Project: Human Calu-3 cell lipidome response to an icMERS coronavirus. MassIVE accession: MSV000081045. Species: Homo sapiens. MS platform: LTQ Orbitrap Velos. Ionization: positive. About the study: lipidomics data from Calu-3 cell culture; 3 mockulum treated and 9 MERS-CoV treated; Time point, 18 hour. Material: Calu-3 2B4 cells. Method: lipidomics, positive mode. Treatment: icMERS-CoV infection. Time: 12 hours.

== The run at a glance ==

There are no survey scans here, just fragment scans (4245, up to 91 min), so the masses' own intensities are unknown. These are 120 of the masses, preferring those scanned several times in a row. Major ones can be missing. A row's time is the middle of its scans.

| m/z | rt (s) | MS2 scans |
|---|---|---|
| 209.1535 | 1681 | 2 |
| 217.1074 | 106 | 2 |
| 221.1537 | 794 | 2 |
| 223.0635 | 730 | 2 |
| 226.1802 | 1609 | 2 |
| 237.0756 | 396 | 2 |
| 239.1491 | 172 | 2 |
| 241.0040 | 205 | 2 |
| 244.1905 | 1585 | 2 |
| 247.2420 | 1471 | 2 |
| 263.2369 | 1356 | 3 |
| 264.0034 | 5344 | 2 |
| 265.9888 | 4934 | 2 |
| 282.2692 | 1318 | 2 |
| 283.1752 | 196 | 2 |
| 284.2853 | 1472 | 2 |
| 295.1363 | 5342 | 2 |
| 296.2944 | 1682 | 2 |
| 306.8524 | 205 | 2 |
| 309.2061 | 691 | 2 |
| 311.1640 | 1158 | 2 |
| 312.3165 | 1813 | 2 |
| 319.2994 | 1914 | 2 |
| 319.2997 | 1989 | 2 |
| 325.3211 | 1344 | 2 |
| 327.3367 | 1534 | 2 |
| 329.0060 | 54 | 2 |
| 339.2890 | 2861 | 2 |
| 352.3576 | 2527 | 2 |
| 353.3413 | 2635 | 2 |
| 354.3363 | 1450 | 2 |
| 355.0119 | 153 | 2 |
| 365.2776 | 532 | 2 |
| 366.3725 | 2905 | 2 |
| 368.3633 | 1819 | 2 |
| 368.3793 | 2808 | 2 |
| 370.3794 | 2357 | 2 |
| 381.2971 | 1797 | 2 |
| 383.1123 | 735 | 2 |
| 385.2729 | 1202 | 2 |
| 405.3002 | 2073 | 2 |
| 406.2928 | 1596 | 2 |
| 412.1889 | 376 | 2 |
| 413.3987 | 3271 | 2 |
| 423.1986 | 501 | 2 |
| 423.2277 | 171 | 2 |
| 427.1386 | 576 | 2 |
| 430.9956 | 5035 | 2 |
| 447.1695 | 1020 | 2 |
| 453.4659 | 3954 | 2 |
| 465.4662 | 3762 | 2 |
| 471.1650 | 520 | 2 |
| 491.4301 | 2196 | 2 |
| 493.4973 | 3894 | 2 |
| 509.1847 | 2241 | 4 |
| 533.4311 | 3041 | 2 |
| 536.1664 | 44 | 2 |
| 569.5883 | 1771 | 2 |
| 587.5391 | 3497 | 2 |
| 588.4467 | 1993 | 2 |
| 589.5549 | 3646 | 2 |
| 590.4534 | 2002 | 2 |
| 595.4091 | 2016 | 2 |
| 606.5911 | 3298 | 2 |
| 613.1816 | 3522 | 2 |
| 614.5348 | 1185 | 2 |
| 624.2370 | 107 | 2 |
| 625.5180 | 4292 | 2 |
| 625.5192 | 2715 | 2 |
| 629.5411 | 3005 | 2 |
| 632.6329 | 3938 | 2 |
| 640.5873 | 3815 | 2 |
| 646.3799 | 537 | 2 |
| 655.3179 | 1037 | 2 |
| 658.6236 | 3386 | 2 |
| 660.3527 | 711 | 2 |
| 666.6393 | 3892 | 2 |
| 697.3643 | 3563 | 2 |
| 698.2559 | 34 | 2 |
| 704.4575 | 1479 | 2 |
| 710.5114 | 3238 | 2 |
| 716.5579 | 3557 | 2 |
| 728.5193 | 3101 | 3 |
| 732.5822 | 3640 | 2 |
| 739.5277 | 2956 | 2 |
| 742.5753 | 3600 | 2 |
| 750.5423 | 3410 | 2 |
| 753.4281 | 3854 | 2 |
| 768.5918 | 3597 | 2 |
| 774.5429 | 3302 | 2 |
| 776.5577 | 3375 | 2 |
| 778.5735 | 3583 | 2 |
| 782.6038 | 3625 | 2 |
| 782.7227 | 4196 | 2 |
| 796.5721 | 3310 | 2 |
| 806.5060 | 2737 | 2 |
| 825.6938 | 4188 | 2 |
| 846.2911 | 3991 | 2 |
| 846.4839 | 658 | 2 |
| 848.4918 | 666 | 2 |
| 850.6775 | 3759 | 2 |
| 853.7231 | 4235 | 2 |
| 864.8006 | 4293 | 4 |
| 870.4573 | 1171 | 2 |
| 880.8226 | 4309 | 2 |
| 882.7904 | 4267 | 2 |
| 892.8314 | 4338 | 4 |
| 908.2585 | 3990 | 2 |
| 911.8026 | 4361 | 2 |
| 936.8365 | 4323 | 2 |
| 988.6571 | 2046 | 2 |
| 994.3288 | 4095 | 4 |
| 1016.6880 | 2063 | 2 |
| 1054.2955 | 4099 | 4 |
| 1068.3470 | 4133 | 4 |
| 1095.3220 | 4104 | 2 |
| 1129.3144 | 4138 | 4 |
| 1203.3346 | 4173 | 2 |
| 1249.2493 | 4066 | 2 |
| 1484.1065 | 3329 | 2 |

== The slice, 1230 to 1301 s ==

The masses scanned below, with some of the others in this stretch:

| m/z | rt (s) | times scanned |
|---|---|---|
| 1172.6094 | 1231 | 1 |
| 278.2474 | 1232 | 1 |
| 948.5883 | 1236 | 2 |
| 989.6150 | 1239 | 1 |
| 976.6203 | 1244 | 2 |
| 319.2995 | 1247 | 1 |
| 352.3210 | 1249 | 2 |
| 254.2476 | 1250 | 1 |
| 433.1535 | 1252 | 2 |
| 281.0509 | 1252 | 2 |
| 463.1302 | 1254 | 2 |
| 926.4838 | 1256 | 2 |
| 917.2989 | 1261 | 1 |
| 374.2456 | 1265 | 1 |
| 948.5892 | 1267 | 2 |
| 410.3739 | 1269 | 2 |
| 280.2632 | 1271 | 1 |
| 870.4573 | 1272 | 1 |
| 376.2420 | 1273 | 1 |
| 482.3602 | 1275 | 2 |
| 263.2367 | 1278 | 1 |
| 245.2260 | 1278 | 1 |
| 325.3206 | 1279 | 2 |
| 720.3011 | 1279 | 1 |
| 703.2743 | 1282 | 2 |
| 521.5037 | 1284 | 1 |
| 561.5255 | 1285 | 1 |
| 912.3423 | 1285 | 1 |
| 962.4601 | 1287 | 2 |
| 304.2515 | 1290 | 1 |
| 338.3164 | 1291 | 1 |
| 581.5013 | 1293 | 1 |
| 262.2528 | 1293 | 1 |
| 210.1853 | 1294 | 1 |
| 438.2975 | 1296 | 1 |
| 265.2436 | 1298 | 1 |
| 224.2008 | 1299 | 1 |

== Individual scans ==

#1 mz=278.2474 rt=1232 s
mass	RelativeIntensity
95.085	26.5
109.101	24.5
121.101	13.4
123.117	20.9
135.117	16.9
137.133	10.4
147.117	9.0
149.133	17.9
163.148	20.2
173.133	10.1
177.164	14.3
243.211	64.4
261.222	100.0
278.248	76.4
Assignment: Composition C18H32NO+; not identified further.
Assigned peaks:
95.085 = C7H11+ (loss of C11H21NO)
109.101 = C8H13+ (loss of C10H19NO)
121.101 = C9H13+ (loss of C9H19NO)
123.117 = C9H15+ (loss of C9H17NO)
135.117 = C10H15+ (loss of C8H17NO)
137.133 = C10H17+ (loss of C8H15NO)
147.117 = C11H15+ (loss of C7H17NO)
149.133 = C11H17+ (loss of C7H15NO)
163.148 = C12H19+ (loss of C6H13NO)
177.164 = C13H21+ (loss of C5H11NO)
243.211 = C18H27+ (loss of H2O + NH3)
261.222 = C18H29O+ (loss of NH3)
278.248 = C18H32NO+ precursor

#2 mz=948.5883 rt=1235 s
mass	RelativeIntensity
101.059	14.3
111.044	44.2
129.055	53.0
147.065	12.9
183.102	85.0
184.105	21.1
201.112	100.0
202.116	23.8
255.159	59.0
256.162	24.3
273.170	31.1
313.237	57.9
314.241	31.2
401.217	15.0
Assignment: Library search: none. No formula scored well. Small ions: 147.065 C6H11O4+, 129.055 C6H9O3+, 111.044 C6H7O2+, 101.059 C5H9O2+.

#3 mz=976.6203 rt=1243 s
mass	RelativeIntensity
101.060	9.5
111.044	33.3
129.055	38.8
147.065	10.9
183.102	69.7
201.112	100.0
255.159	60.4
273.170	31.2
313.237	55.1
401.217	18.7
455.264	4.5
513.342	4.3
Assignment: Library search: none. No formula scored well. Small ions: 129.055 C6H9O3+, 111.044 C6H7O2+, 101.060 C5H9O2+.

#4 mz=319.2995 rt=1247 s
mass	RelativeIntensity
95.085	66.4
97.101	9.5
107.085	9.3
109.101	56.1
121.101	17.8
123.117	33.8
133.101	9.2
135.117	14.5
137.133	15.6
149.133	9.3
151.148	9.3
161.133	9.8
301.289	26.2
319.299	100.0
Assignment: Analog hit: FA 18:2 | [M+H-H2O]+ | delta +56.0626 | +C4H8. That gives C22H39O+. Most simply C4H8 more (longer chain), position undetermined.
Assigned peaks:
95.085 = C7H11+
97.101 = C7H13+
107.085 = C8H11+
109.101 = C8H13+
121.101 = C9H13+ (loss of C13H26O)
123.117 = C9H15+ (loss of C13H24O)
133.101 = C10H13+ (loss of C12H26O)
135.117 = C10H15+ (loss of C12H24O)
137.133 = C10H17+ (loss of C12H22O)
149.133 = C11H17+ (loss of C11H22O)
151.148 = C11H19+ (loss of C11H20O)
161.133 = C12H17+ (loss of C10H22O)
301.289 = C22H37+ (loss of H2O)
319.299 = C22H39O+ precursor

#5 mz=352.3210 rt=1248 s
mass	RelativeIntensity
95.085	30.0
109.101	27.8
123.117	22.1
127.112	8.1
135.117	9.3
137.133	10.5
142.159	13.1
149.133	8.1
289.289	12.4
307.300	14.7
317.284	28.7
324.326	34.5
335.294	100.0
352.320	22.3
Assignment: Composition C22H42NO2+; not identified further.
Assigned peaks:
95.085 = C7H11+
109.101 = C8H13+
123.117 = C9H15+
127.112 = C8H15O+
135.117 = C10H15+
137.133 = C10H17+
142.159 = C9H20N+
149.133 = C11H17+
289.289 = C21H37+ (loss of CH5NO2)
307.300 = C21H39O+ (loss of CH3NO)
317.284 = C22H37O+ (loss of H2O + NH3)
324.326 = C21H42NO+ (loss of CO)
335.294 = C22H39O2+ (loss of NH3)
352.320 = C22H42NO2+ precursor

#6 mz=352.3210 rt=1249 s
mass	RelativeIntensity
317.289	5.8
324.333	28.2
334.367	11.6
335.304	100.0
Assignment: Composition C22H42NO2+; not identified further. This scan alone may not settle the call. Some main peaks are unassigned, so the spectrum may be mixed.

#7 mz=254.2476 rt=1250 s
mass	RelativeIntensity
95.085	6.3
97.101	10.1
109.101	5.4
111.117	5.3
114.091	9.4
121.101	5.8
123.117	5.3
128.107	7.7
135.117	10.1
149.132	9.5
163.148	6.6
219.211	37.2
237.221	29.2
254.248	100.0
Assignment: C16H32NO+; most likely C16H31NO as [M+H]+. No structure assigned.
Assigned peaks:
95.085 = C7H11+ (loss of C9H21NO)
97.101 = C7H13+ (loss of C9H19NO)
109.101 = C8H13+ (loss of C8H19NO)
111.117 = C8H15+ (loss of C8H17NO)
114.091 = C6H12NO+ (loss of C10H20)
121.101 = C9H13+
123.117 = C9H15+ (loss of C7H17NO)
128.107 = C7H14NO+ (loss of C9H18)
135.117 = C10H15+
219.211 = C16H27+ (loss of H2O + NH3)
237.221 = C16H29O+ (loss of NH3)
254.248 = C16H32NO+ precursor

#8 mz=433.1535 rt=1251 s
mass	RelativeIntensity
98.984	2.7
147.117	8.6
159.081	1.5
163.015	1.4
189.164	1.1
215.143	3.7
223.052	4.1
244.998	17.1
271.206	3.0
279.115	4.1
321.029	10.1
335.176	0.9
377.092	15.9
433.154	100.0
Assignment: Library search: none. Ranked ion formulas (unconfirmed): C24H27NaO4P+ 0.16. Losses from the precursor: C4H8 to 377.092. Small ions: 147.117 C11H15+.

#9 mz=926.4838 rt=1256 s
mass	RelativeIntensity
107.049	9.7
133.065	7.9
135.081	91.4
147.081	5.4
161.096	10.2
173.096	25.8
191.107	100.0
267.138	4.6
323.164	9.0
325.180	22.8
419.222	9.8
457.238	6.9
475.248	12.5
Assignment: Tentatively CC(C)(c1ccc(OCC(O)COc2ccc(C(C)(C)c3ccc(OCC4CO4)cc3)cc2)cc1)c1ccc(OCC(O)COc2ccc(C(C)(C)c3ccc(OCC4CO4)cc3)cc2)cc1 (C57H64O10, [M+NH4]+). Class: Benzene and substituted derivatives.
Structure candidates for C57H64O10 [M+NH4]+, most likely first:
0.65 CC(C)(c1ccc(OCC(O)COc2ccc(C(C)(C)c3ccc(OCC4CO4)cc3)cc2)cc1)c1ccc(OCC(O)COc2ccc(C(C)(C)c3ccc(OCC4CO4)cc3)cc2)cc1
0.35 other
Assigned peaks:
107.049 = C7H7O+
133.065 = C9H9O+
135.081 = C9H11O+
147.081 = C10H11O+
161.096 = C11H13O+
173.096 = C12H13O+
191.107 = C12H15O2+
267.138 = C18H19O2+
323.164 = C21H23O3+
325.180 = C21H25O3+
419.222 = C27H31O4+
457.238 = C30H33O4+
475.248 = C30H35O5+

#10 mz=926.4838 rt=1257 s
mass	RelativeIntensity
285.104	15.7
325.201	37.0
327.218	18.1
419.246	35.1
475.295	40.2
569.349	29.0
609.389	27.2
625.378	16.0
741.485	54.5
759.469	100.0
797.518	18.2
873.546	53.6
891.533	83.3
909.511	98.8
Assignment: Composition C57H68NO10+; not identified further. This scan alone may not settle the call.

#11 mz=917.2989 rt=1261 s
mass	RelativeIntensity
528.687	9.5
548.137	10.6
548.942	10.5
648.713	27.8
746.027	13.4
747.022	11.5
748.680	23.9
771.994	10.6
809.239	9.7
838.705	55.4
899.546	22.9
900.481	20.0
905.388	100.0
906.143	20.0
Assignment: Ion formula probably C49H50NaO16+. This ion alone may not settle the call.

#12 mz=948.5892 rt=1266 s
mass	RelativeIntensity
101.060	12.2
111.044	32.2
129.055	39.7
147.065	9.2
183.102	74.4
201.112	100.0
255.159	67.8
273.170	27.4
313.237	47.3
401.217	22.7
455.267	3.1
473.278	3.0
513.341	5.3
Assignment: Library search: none. No formula scored well. Small ions: 147.065 C6H11O4+, 129.055 C6H9O3+, 111.044 C6H7O2+, 101.060 C5H9O2+.

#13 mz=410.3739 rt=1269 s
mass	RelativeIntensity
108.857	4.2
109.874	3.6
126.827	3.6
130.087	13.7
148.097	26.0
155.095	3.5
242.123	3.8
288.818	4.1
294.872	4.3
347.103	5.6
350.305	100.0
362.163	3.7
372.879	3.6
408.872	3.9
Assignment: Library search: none. No formula scored well. Small ions: 148.097 C6H14NO3+, 130.087 C6H12NO2+.

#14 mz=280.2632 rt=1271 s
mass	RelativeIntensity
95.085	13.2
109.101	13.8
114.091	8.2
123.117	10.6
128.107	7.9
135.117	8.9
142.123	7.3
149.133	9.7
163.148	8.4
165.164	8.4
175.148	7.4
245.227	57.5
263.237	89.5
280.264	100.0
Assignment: Composition C18H34NO+; not identified further.
Assigned peaks:
95.085 = C7H11+ (loss of C11H23NO)
109.101 = C8H13+ (loss of C10H21NO)
114.091 = C6H12NO+ (loss of C12H22)
123.117 = C9H15+ (loss of C9H19NO)
128.107 = C7H14NO+ (loss of C11H20)
135.117 = C10H15+ (loss of C8H19NO)
142.123 = C8H16NO+ (loss of C10H18)
149.133 = C11H17+ (loss of C7H17NO)
163.148 = C12H19+ (loss of C6H15NO)
165.164 = C12H21+ (loss of C6H13NO)
245.227 = C18H29+ (loss of H2O + NH3)
263.237 = C18H31O+ (loss of NH3)
280.264 = C18H34NO+ precursor

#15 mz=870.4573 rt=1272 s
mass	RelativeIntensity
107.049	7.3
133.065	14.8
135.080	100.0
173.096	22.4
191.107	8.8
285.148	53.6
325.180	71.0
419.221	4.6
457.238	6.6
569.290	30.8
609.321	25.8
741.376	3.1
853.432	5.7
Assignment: C54H64NO9+; most likely C54H60O9 as [M+NH4]+. No structure assigned.
Structure candidates for C54H60O9 [M+NH4]+, most likely first:
0.16 CC1(C)c2ccc(cc2)OCC(O)COc2ccc(cc2)C(C)(C)c2ccc(cc2)OCC(O)COc2ccc(cc2)C(C)(C)c2ccc(cc2)OCC(O)COc2ccc1cc2
0.06 CC(C)(c1ccc(O)cc1)c1ccc(OCC(O)COc2ccc(C(C)(C)c3ccc(OCC(O)COc4ccc(C(C)(C)c5ccc(OCC6CO6)cc5)cc4)cc3)cc2)cc1 (in silico)
0.03 C=C(C)c1ccccc1OCC(O)COc1ccc(C(C)(C)c2ccc(OCC(O)COc3ccc(C(C)(C)c4ccc(OCC(O)COc5ccccc5)cc4)cc3)cc2)cc1 (in silico)
0.75 other
Assigned peaks:
107.049 = C7H7O+
133.065 = C9H9O+
135.080 = C9H11O+
173.096 = C12H13O+
191.107 = C12H15O2+
285.148 = C18H21O3+
325.180 = C21H25O3+
419.221 = C27H31O4+
457.238 = C30H33O4+
569.290 = C36H41O6+
609.321 = C39H45O6+
853.432 = C54H61O9+ (loss of NH3)

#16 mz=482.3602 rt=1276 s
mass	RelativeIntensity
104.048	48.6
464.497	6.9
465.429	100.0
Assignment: Composition C24H53NO6P+; not identified further. This scan alone may not settle the call.

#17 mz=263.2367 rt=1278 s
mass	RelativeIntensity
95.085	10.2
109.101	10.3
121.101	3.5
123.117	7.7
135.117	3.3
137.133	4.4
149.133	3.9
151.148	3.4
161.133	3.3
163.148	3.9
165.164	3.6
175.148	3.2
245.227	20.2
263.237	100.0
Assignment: Composition C18H31O+; not identified further.
Assigned peaks:
95.085 = C7H11+ (loss of C11H20O)
109.101 = C8H13+ (loss of C10H18O)
121.101 = C9H13+ (loss of C9H18O)
123.117 = C9H15+ (loss of C9H16O)
135.117 = C10H15+ (loss of C8H16O)
137.133 = C10H17+ (loss of C8H14O)
149.133 = C11H17+ (loss of C7H14O)
151.148 = C11H19+ (loss of C7H12O)
161.133 = C12H17+ (loss of C6H14O)
163.148 = C12H19+ (loss of C6H12O)
165.164 = C12H21+ (loss of C6H10O)
175.148 = C13H19+ (loss of C5H12O)
245.227 = C18H29+ (loss of H2O)
263.237 = C18H31O+ precursor

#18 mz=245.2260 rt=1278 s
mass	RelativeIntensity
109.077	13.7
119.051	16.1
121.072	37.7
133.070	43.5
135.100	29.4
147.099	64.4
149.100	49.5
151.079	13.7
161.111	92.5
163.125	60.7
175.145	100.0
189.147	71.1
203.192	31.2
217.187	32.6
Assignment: Ion formula probably C18H29+. May be an in-source fragment. Some main peaks are unassigned, so the spectrum may be mixed.

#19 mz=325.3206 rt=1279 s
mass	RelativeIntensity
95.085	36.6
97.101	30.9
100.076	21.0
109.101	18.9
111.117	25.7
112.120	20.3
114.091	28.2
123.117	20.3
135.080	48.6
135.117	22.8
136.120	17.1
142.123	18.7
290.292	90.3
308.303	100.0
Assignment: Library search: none. No formula scored well. Small ions: 142.123 C8H16NO+, 123.117 C9H15+, 111.117 C8H15+, 109.101 C8H13+, 100.076 C5H10NO+, 97.101 C7H13+, 95.085 C7H11+.

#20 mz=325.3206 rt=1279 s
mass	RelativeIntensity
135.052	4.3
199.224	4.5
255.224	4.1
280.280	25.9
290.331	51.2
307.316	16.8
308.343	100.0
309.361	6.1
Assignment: Ion formula probably C20H41N2O+. This scan alone may not settle the call. Some main peaks are unassigned, so the spectrum may be mixed.

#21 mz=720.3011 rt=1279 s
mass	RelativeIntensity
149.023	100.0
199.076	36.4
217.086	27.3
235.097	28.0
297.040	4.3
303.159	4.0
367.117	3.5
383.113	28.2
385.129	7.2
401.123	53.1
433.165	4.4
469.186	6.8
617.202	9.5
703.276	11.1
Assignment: Ion formula probably C39H46NO12+.
Assigned peaks:
149.023 = C8H5O3+
199.076 = C13H11O2+
217.086 = C13H13O3+
235.097 = C13H15O4+
297.040 = C16H9O6+
383.113 = C21H19O7+
385.129 = C21H21O7+
401.123 = C21H21O8+
433.165 = C26H25O6+
469.186 = C26H29O8+
617.202 = C34H33O11+ (loss of C5H13NO)
703.276 = C39H43O12+ (loss of NH3)

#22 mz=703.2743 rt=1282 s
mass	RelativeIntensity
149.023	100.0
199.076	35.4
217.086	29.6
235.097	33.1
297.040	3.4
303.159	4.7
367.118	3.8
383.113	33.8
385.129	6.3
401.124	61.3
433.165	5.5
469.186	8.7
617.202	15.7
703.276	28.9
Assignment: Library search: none. Ranked ion formulas (unconfirmed): C39H43O12+ 0.64. Top candidate: [M+H]+ of C39H42O12. Under C39H43O12+: fragments: 617.202 C34H33O11+, 469.186 C26H29O8+, 433.165 C26H25O6+, 401.124 C21H21O8+, 385.129 C21H21O7+, 383.113 C21H19O7+, 303.159 C18H23O4+, 235.097 C13H15O4+, 217.086 C13H13O3+, 199.076 C13H11O2+, 149.023 C8H5O3+.

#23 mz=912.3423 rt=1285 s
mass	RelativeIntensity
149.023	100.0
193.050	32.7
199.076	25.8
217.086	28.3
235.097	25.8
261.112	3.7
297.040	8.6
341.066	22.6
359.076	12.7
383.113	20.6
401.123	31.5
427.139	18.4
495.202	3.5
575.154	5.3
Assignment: C49H54NO16+; most likely C49H50O16 as [M+NH4]+. No structure assigned.
Assigned peaks:
149.023 = C8H5O3+
193.050 = C10H9O4+
199.076 = C13H11O2+
217.086 = C13H13O3+
235.097 = C13H15O4+
297.040 = C16H9O6+
341.066 = C18H13O7+
359.076 = C18H15O8+
383.113 = C21H19O7+
401.123 = C21H21O8+
427.139 = C23H23O8+
575.154 = C31H27O11+

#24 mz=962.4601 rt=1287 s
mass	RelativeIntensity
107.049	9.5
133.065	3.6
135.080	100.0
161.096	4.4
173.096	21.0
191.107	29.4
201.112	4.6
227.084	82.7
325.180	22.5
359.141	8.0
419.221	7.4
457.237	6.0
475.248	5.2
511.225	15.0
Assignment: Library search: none. No formula scored well. Small ions: 135.080 C9H11O+, 107.049 C7H7O+.

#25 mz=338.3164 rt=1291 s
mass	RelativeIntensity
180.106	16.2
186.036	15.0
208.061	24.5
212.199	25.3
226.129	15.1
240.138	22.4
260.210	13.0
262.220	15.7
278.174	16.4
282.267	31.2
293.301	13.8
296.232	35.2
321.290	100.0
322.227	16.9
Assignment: Ion formula probably C20H40N3O+.

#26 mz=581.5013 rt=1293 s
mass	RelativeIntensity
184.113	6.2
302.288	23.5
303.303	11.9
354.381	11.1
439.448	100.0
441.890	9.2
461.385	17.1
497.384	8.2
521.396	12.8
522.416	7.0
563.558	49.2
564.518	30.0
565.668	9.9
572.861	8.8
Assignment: Ion formula probably C36H66N2NaO2+. This ion alone may not settle the call.

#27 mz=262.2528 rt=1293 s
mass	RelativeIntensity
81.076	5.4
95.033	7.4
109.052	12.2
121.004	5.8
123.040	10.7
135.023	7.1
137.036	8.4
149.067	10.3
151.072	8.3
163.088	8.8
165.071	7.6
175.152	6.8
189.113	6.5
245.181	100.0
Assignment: Ion formula probably C18H32N+. This ion alone may not settle the call. Some main peaks are unassigned, so the spectrum may be mixed.

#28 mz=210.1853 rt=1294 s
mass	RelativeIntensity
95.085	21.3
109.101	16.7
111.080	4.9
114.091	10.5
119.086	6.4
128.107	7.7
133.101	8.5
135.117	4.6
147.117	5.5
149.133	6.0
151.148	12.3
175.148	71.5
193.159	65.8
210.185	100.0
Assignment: Composition C13H24NO+; not identified further.
Assigned peaks:
95.085 = C7H11+ (loss of C6H13NO)
109.101 = C8H13+ (loss of C5H11NO)
111.080 = C7H11O+ (loss of C6H13N)
114.091 = C6H12NO+ (loss of C7H12)
128.107 = C7H14NO+ (loss of C6H10)
133.101 = C10H13+
135.117 = C10H15+ (loss of C3H9NO)
147.117 = C11H15+
149.133 = C11H17+ (loss of C2H7NO)
151.148 = C11H19+ (loss of C2H5NO)
175.148 = C13H19+ (loss of H2O + NH3)
193.159 = C13H21O+ (loss of NH3)
210.185 = C13H24NO+ precursor

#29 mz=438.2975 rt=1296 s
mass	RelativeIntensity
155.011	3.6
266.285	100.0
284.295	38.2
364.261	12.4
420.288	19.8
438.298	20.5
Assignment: Lipid LPE O-16:1 (C21H44NO6P, [M+H]+), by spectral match.
Assigned peaks:
155.011 = C3H8O5P+
266.285 = C18H36N+ (loss of C3H9O6P)
284.295 = C18H38NO+ (loss of C3H7O5P)
364.261 = C18H39NO4P+ (loss of C3H6O2)
420.288 = C21H43NO5P+ (loss of H2O)
438.298 = C21H45NO6P+ precursor

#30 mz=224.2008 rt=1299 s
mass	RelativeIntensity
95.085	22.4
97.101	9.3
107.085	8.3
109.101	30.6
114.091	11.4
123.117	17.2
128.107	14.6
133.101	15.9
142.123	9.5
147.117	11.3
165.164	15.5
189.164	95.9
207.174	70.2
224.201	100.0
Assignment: Tentatively the lipid FA 14:2 amide (C14H25NO, [M+H]+).
Assigned peaks:
95.085 = C7H11+ (loss of C7H15NO)
97.101 = C7H13+ (loss of C7H13NO)
107.085 = C8H11+ (loss of C6H15NO)
109.101 = C8H13+ (loss of C6H13NO)
114.091 = C6H12NO+ (loss of C8H14)
123.117 = C9H15+ (loss of C5H11NO)
128.107 = C7H14NO+ (loss of C7H12)
142.123 = C8H16NO+ (loss of C6H10)
147.117 = C11H15+
165.164 = C12H21+ (loss of C2H5NO)
189.164 = C14H21+ (loss of H2O + NH3)
207.174 = C14H23O+ (loss of NH3)
224.201 = C14H26NO+ precursor

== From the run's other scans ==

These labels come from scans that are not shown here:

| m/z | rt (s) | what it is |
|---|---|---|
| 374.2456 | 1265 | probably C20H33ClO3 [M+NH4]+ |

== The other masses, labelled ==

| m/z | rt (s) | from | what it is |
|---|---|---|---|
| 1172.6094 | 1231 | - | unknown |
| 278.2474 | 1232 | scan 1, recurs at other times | C18H32NO+ (perhaps background, or a peak's tail) |
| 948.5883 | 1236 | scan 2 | unknown |
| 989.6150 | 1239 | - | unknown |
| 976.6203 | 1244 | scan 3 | unknown |
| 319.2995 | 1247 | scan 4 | C22H39O+ |
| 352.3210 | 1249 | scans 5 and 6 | C22H42NO2+ |
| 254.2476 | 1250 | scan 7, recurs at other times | probably C16H31NO [M+H]+ (perhaps background, or a peak's tail) |
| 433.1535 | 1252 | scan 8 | unknown |
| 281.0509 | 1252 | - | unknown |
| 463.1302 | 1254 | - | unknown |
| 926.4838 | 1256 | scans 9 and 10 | tentatively CC(C)(c1ccc(OCC(O)COc2ccc(C(C)(C)c3ccc(OCC4CO4)cc3)cc2)cc1)c1ccc(OCC(O)COc2ccc(C(C)(C)c3ccc(OCC4CO4)cc3)cc2)cc1, C57H64O10 [M+NH4]+, usually a lab contaminant |
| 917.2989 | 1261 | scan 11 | tentatively C49H50NaO16+ |
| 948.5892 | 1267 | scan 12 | unknown |
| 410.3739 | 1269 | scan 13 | unknown |
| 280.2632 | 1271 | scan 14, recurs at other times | C18H34NO+ (perhaps background, or a peak's tail) |
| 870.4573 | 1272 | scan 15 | probably C54H60O9 [M+NH4]+ |
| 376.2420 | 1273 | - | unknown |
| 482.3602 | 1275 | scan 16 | probably C24H53NO6P+ |
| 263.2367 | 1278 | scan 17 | C18H31O+ |
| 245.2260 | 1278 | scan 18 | tentatively C18H29+ (the spectrum may be mixed) |
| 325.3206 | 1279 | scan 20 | tentatively C20H41N2O+ (the spectrum may be mixed) |
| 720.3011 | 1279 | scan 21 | tentatively C39H46NO12+ |
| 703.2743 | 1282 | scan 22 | unknown |
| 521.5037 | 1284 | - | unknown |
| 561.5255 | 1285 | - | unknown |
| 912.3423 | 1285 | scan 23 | probably C49H50O16 [M+NH4]+ |
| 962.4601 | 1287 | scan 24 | unknown |
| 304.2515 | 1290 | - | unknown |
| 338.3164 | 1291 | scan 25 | tentatively C20H40N3O+ |
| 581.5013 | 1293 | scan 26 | tentatively C36H66N2NaO2+ |
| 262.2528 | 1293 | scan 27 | tentatively C18H32N+ (the spectrum may be mixed) |
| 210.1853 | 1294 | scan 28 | C13H24NO+ |
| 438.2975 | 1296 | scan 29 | putatively LPE O-16:1, C21H44NO6P [M+H]+ |
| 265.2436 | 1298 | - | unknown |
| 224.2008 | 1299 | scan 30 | tentatively FA 14:2 amide, C14H25NO [M+H]+ |